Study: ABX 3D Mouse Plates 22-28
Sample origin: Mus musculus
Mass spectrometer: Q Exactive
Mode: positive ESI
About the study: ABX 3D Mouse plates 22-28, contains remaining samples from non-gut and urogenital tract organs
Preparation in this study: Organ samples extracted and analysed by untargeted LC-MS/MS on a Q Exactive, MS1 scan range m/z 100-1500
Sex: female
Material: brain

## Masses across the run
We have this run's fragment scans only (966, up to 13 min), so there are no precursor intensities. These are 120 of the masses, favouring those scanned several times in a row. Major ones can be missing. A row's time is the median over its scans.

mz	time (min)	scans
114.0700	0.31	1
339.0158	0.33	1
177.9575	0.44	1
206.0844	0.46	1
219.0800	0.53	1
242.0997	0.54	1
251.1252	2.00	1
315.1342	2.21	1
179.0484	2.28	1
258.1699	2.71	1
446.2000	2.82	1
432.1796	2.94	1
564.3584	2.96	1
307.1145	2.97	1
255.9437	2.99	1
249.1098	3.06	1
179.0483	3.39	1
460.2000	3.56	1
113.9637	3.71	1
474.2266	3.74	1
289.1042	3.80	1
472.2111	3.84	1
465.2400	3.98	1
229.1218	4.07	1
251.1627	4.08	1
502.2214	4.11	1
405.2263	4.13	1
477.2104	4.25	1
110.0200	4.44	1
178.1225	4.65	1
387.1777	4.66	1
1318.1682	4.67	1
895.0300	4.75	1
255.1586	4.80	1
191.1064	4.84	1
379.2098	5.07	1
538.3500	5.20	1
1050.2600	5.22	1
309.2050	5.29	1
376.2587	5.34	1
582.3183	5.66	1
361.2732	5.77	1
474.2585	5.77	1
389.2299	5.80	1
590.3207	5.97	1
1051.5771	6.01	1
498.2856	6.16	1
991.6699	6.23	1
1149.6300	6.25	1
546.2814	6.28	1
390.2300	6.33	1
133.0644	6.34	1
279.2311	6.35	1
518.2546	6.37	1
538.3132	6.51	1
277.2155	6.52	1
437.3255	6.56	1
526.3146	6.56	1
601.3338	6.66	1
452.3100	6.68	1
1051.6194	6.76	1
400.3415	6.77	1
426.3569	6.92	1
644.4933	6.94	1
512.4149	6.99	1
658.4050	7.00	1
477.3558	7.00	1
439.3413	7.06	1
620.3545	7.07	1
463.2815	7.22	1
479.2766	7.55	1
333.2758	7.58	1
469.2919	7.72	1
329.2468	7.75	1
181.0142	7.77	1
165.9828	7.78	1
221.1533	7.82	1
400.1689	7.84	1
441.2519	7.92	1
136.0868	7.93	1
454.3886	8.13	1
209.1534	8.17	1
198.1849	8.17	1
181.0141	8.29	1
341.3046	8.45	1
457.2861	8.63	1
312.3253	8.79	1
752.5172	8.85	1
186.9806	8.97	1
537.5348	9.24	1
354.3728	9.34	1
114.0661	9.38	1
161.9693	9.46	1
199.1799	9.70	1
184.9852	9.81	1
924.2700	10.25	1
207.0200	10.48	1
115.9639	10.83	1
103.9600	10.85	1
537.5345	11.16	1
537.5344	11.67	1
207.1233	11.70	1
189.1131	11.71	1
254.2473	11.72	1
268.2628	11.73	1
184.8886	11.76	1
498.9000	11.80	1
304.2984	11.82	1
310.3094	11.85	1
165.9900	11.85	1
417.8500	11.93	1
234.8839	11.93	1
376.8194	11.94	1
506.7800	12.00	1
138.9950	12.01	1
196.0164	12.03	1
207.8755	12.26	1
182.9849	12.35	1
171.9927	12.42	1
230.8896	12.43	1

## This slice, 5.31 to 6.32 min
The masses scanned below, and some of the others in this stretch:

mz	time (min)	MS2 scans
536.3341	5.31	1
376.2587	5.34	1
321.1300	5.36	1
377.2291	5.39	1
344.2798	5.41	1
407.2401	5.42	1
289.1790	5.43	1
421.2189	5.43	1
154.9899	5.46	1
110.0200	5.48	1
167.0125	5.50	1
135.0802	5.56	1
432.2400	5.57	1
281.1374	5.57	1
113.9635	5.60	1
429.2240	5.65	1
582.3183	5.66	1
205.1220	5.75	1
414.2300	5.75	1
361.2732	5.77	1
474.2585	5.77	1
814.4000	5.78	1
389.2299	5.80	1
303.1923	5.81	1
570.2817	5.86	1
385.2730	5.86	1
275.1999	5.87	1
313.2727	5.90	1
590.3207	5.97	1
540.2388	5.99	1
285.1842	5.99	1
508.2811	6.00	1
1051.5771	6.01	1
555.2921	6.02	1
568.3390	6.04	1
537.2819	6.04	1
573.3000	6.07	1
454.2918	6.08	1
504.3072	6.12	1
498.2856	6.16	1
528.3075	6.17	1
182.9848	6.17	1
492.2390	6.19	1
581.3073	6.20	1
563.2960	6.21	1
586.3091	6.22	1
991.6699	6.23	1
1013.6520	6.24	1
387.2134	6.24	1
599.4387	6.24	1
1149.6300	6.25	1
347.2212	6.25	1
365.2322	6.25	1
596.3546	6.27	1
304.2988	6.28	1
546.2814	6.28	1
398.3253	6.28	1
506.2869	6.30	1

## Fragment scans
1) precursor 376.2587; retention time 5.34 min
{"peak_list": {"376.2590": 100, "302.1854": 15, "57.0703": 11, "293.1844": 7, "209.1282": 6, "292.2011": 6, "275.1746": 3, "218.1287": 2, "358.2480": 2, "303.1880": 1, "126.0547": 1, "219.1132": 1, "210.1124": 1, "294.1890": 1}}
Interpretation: Likely CC(C)(C)C(=O)Nc1cc(NC(=O)C(C)(C)C)cc(NC(=O)C(C)(C)C)c1 (C21H33N3O3, [M+H]+). Likely class: Benzene and substituted derivatives.
Peak formulas, by exact mass:
57.0703 = C4H9+ (*C(C)(C)C)
126.0547 = C6H8NO2+
209.1282 = C11H17N2O2+ loss of C10H17NO
210.1124 = C11H16NO3+ loss of C10H18N2
218.1287 = C12H16N3O+ loss of C9H18O2
219.1132 = C12H15N2O2+ loss of C9H19NO
275.1746 = C16H23N2O2+ (*c1cc(NC(=O)C(C)(C)C)cc(NC(=O)C(C)(C)C)c1)
292.2011 = C16H26N3O2+ (*Nc1cc(NC(=O)C(C)(C)C)cc(NC(=O)C(C)(C)C)c1)
302.1854 = C17H24N3O2+ loss of C4H10O
358.2480 = C21H32N3O2+ loss of H2O
376.2590 = C21H34N3O3+ (precursor)
Candidates for C21H33N3O3 [M+H]+, with the chance of each:
CC(C)(C)C(=O)Nc1cc(NC(=O)C(C)(C)C)cc(NC(=O)C(C)(C)C)c1 0.76
none of these 0.24

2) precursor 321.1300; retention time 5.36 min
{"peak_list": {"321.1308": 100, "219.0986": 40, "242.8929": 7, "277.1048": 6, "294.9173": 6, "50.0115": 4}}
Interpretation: Best ion formula, uncertain: C15H22NaO6+.
Peak formulas, by exact mass:
219.0986 = C11H16NaO3+ loss of C4H6O3
277.1048 = C13H18NaO5+ loss of C2H4O
321.1308 = C15H22NaO6+ (precursor)

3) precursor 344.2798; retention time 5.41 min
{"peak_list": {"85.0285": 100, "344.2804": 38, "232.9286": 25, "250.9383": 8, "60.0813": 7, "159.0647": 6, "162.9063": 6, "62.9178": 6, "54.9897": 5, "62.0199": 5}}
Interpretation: Best ion formula, uncertain: C19H38NO4+. Likely class: Fatty Acyls.
Peak formulas, by exact mass:
60.0813 = C3H10N+
85.0285 = C4H5O2+
159.0647 = C7H11O4+ loss of C12H27N
344.2804 = C19H38NO4+ (precursor)

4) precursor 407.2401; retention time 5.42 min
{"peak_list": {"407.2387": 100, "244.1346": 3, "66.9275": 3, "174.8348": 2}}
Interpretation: Ion formula C21H36NaO6+; adduct and structure open. This ion alone may not settle the call.

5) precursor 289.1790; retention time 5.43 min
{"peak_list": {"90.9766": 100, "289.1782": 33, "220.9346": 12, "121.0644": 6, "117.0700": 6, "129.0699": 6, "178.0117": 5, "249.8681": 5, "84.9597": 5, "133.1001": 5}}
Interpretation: Ion formula C18H25O3+; adduct and structure open. This scan alone may not settle the call. Some main peaks are unassigned, so the spectrum may be mixed.

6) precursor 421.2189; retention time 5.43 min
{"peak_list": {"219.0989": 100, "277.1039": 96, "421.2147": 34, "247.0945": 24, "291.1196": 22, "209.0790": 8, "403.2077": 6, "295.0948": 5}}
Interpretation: Ion C21H34NaO7+, likely [M+Na]+ of C21H34O7; structure open.
Peak formulas, by exact mass:
209.0790 = C9H14NaO4+
219.0989 = C11H16NaO3+
247.0945 = C12H16NaO4+ loss of C9H18O3
277.1039 = C13H18NaO5+ loss of C8H16O2
291.1196 = C14H20NaO5+ loss of C7H14O2
403.2077 = C21H32NaO6+ loss of H2O
421.2147 = C21H34NaO7+ (precursor)

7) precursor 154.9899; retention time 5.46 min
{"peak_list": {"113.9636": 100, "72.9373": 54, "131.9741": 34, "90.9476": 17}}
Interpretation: Reads as inorganic or metal-containing ion.

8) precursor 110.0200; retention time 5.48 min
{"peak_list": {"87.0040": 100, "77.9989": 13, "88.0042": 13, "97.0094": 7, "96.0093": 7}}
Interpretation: Reads as inorganic or metal-containing ion. This scan alone may not settle the call.

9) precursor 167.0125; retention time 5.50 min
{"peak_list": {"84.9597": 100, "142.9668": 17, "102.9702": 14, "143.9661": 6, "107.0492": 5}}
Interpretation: Reads as inorganic or metal-containing ion.

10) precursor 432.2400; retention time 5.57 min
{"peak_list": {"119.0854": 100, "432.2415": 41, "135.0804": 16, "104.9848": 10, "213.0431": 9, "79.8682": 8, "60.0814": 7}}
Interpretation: Low-mass fragments fit 135.0804 C9H11O+, 119.0854 C9H11+. Formula candidates: C24H35ClN3O2+, score 0.12. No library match.

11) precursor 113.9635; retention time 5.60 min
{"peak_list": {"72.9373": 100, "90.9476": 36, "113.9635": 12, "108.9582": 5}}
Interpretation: Probably not a sample metabolite as such: iron adduct ion, FeC2H4NO+.

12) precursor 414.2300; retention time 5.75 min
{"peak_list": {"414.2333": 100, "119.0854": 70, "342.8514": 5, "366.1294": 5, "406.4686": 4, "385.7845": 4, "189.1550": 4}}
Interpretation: Low-mass fragments fit 119.0854 C9H11+. Formula candidates: C21H36NO5S+, score 0.25. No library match.

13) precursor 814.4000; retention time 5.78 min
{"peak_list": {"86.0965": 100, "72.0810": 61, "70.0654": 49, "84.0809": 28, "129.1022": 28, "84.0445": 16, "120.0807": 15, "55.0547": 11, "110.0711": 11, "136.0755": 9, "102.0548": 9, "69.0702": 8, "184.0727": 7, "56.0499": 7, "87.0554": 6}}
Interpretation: Low-mass fragments fit 136.0755 C8H10NO+, 129.1022 C6H13N2O+, 120.0807 C8H10N+, 110.0711 C5H8N3+, 102.0548 C4H8NO2+, 87.0554 C3H7N2O+, 86.0965 C5H12N+, 84.0809 C5H10N+, 84.0445 C4H6NO+, 72.0810 C4H10N+, 70.0654 C4H8N+, 69.0702 C5H9+, 56.0499 C3H6N+, 55.0547 C4H7+. Possible markers: 84.0809 (lysine or pipecolate immonium), 84.0445 (glutamate or glutamine fragment), 70.0654 (proline immonium). No confident formula. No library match.

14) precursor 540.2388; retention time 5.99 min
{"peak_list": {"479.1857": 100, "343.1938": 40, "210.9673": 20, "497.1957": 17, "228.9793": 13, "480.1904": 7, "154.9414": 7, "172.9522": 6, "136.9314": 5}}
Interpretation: Formula candidates: C28H39NNaO6S+, score 0.09. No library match.

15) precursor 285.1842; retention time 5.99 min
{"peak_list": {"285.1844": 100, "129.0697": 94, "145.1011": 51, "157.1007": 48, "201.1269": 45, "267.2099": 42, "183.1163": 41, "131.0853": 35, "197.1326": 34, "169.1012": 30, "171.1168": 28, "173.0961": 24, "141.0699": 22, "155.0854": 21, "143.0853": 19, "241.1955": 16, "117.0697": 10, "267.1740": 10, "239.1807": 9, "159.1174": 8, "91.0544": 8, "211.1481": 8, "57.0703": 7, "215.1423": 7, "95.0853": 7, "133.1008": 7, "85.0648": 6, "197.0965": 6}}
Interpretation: Ion formula C19H25O2+; adduct and structure open.
Peak formulas, by exact mass:
57.0703 = C4H9+
85.0648 = C5H9O+
91.0544 = C7H7+ loss of C12H18O2
95.0853 = C7H11+ loss of C12H14O2
117.0697 = C9H9+ loss of C10H16O2
129.0697 = C10H9+ loss of C9H16O2
131.0853 = C10H11+ loss of C9H14O2
133.1008 = C10H13+ loss of C9H12O2
141.0699 = C11H9+ loss of C8H16O2
143.0853 = C11H11+ loss of C8H14O2
145.1011 = C11H13+ loss of C8H12O2
155.0854 = C12H11+ loss of C7H14O2
157.1007 = C12H13+ loss of C7H12O2
159.1174 = C12H15+ loss of C7H10O2
169.1012 = C13H13+ loss of C6H12O2
171.1168 = C13H15+ loss of C6H10O2
173.0961 = C12H13O+ loss of C7H12O
183.1163 = C14H15+ loss of C5H10O2
197.0965 = C14H13O+ loss of C5H12O
197.1326 = C15H17+ loss of C4H8O2
201.1269 = C14H17O+ loss of C5H8O
211.1481 = C16H19+ loss of C3H6O2
215.1423 = C15H19O+ loss of C4H6O
241.1955 = C18H25+ loss of CO2
267.1740 = C19H23O+ loss of H2O
285.1844 = C19H25O2+ (precursor)

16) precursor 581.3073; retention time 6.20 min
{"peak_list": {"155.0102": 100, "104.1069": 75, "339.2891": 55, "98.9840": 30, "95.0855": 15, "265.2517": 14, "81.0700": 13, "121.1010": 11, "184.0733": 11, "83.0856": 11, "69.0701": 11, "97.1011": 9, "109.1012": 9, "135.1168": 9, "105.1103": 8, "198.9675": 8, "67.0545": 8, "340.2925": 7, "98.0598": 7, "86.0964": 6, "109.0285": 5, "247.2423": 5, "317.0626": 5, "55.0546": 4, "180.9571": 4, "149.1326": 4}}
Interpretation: Tentatively the lipid LPI 18:1 (C27H51O12P, [M+H-H2O]+).
Peak formulas, by exact mass:
55.0546 = C4H7+
67.0545 = C5H7+
69.0701 = C5H9+
81.0700 = C6H9+
83.0856 = C6H11+
95.0855 = C7H11+
97.1011 = C7H13+
98.9840 = H4O4P+
109.0285 = C6H5O2+
109.1012 = C8H13+
121.1010 = C9H13+
135.1168 = C10H15+
149.1326 = C11H17+
155.0102 = C3H8O5P+
247.2423 = C18H31+
265.2517 = C18H33O+
317.0626 = C9H18O10P+
339.2891 = C21H39O3+

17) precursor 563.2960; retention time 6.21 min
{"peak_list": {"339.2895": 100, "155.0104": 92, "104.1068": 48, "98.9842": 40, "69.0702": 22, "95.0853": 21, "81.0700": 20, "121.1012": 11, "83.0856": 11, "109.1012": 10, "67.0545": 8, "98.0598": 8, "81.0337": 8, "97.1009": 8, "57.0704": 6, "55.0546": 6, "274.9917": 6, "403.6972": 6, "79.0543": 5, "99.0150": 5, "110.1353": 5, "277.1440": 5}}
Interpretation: Appears at about the same time as scan 16, and the two masses fit one molecule, C27H51O12P, as [M+H-H2O]+ there and [M+H-2H2O]+ here. So this ion is probably C27H48O10P+.
Peak formulas, by exact mass:
55.0546 = C4H7+
57.0704 = C4H9+
67.0545 = C5H7+
69.0702 = C5H9+
79.0543 = C6H7+
81.0337 = C5H5O+
81.0700 = C6H9+
83.0856 = C6H11+
95.0853 = C7H11+
97.1009 = C7H13+
98.9842 = H4O4P+
109.1012 = C8H13+
121.1012 = C9H13+
155.0104 = C3H8O5P+
277.1440 = C16H21O4+
339.2895 = C21H39O3+

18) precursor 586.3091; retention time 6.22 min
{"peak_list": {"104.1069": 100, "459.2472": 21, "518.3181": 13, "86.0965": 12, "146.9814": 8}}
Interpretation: Low-mass fragments fit 104.1069 C5H14NO+, 86.0965 C5H12N+. Possible markers: 104.1069 (choline). No confident formula. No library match.

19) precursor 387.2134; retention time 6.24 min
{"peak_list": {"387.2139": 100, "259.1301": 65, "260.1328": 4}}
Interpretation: Best ion formula, uncertain: C21H32NaO5+.
Peak formulas, by exact mass:
259.1301 = C14H20NaO3+ loss of C7H12O2
387.2139 = C21H32NaO5+ (precursor)

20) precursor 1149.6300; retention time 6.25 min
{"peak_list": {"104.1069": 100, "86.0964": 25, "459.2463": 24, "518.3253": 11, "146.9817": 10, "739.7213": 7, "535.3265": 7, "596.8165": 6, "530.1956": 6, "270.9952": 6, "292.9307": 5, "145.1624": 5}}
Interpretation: Low-mass fragments fit 104.1069 C5H14NO+, 86.0964 C5H12N+. Possible markers: 104.1069 (choline), 86.0964 (leucine or isoleucine immonium). No confident formula. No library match.

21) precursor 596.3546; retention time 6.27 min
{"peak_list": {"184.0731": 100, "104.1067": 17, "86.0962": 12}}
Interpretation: Likely the lipid PC 20:1;O2 (C28H54NO10P, [M+H]+).
Peak formulas, by exact mass:
86.0962 = C5H12N+
104.1067 = C5H14NO+
184.0731 = C5H15NO4P+

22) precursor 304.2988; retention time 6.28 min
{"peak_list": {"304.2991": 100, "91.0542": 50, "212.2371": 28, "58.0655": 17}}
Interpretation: [M]+ of C21H38N; probably Benzododecinium, CCCCCCCCCCCC[N+](C)(C)Cc1ccccc1 or a near isomer. Likely class: Benzene and substituted derivatives.
Peak formulas, by exact mass:
58.0655 = C3H8N+
91.0542 = C7H7+
212.2371 = C14H30N+ loss of C7H8
304.2991 = C21H38N+ (precursor)

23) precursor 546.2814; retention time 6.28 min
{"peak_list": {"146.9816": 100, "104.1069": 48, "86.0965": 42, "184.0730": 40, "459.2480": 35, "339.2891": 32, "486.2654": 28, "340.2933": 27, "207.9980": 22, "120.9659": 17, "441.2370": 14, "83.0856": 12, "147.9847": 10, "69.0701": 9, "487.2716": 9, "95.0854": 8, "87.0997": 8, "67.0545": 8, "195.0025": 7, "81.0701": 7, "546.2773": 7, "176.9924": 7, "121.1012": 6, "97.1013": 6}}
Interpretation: Best ion formula, uncertain: C26H45NO9P+.

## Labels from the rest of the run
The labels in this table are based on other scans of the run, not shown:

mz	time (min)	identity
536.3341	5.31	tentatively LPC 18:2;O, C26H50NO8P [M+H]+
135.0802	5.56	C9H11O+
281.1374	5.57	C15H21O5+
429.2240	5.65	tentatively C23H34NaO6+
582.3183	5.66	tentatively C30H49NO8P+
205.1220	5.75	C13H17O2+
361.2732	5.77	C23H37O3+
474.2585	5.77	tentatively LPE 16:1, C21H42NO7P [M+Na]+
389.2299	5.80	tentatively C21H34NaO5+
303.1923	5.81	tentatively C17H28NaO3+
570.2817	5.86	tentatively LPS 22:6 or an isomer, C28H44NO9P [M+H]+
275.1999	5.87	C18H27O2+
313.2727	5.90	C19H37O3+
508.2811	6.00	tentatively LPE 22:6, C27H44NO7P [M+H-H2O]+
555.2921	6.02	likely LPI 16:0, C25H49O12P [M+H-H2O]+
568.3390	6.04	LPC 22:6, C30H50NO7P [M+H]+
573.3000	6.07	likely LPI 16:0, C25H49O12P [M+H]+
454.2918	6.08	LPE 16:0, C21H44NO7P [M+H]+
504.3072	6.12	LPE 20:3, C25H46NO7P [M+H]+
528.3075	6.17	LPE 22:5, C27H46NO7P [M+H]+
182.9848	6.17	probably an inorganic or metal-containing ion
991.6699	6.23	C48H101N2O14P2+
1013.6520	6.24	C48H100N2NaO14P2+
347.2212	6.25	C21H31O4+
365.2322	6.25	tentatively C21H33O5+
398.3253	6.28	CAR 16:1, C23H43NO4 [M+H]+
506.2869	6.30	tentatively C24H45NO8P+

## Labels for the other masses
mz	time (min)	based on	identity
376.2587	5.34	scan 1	likely CC(C)(C)C(=O)Nc1cc(NC(=O)C(C)(C)C)cc(NC(=O)C(C)(C)C)c1, C21H33N3O3 [M+H]+, usually a lab contaminant
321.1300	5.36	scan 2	tentatively C15H22NaO6+
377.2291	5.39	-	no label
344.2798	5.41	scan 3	tentatively C19H38NO4+
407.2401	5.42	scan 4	probably C21H36NaO6+
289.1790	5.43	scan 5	probably C18H25O3+ (the spectrum may be mixed)
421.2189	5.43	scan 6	probably C21H34O7 [M+Na]+
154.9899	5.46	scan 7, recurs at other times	probably an inorganic or metal-containing ion (perhaps background, or a peak's tail)
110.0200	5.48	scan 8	probably an inorganic or metal-containing ion
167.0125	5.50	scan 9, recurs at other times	probably an inorganic or metal-containing ion (perhaps background, or a peak's tail)
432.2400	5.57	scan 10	no label
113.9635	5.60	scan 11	probably an iron adduct ion
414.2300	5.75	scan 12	no label
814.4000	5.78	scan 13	no label
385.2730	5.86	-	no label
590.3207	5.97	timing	probably [M+Na]+ of the molecule that gives 568.3390 (LPC 22:6)
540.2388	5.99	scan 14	no label
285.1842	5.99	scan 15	C19H25O2+
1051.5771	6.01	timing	probably [2M+H]+ of the molecule that gives 508.2811 (tentatively LPE 22:6)
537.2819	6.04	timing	probably [M+H-2H2O]+ of the molecule that gives 555.2921 (likely LPI 16:0)
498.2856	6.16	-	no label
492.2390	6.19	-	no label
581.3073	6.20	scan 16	tentatively LPI 18:1, C27H51O12P [M+H-H2O]+
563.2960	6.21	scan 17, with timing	probably [M+H-2H2O]+ of the molecule that gives 581.3073 (tentatively LPI 18:1)
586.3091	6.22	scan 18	no label
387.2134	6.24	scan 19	tentatively C21H32NaO5+
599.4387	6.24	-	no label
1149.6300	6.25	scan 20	no label
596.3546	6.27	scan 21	likely PC 20:1;O2, C28H54NO10P [M+H]+
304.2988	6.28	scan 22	likely Benzododecinium or an isomer, C21H38N [M]+, usually a lab contaminant
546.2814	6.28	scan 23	tentatively C26H45NO9P+

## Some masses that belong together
- At 6.00 min, 2 masses probably come from one molecule, tentatively LPE 22:6 (C27H44NO7P): 508.2811 [M+H-H2O]+ and 1051.5771 [2M+H]+.
- At 6.02 min, 2 masses probably come from one molecule, likely LPI 16:0 (C25H49O12P): 555.2921 [M+H-H2O]+ and 537.2819 [M+H-2H2O]+.
- At 6.04 min, 2 masses probably come from one molecule, LPC 22:6 (C30H50NO7P): 568.3390 [M+H]+ and 590.3207 [M+Na]+.
- At 6.20 min, 2 masses probably come from one molecule, tentatively LPI 18:1 (C27H51O12P): 581.3073 [M+H-H2O]+ and 563.2960 [M+H-2H2O]+.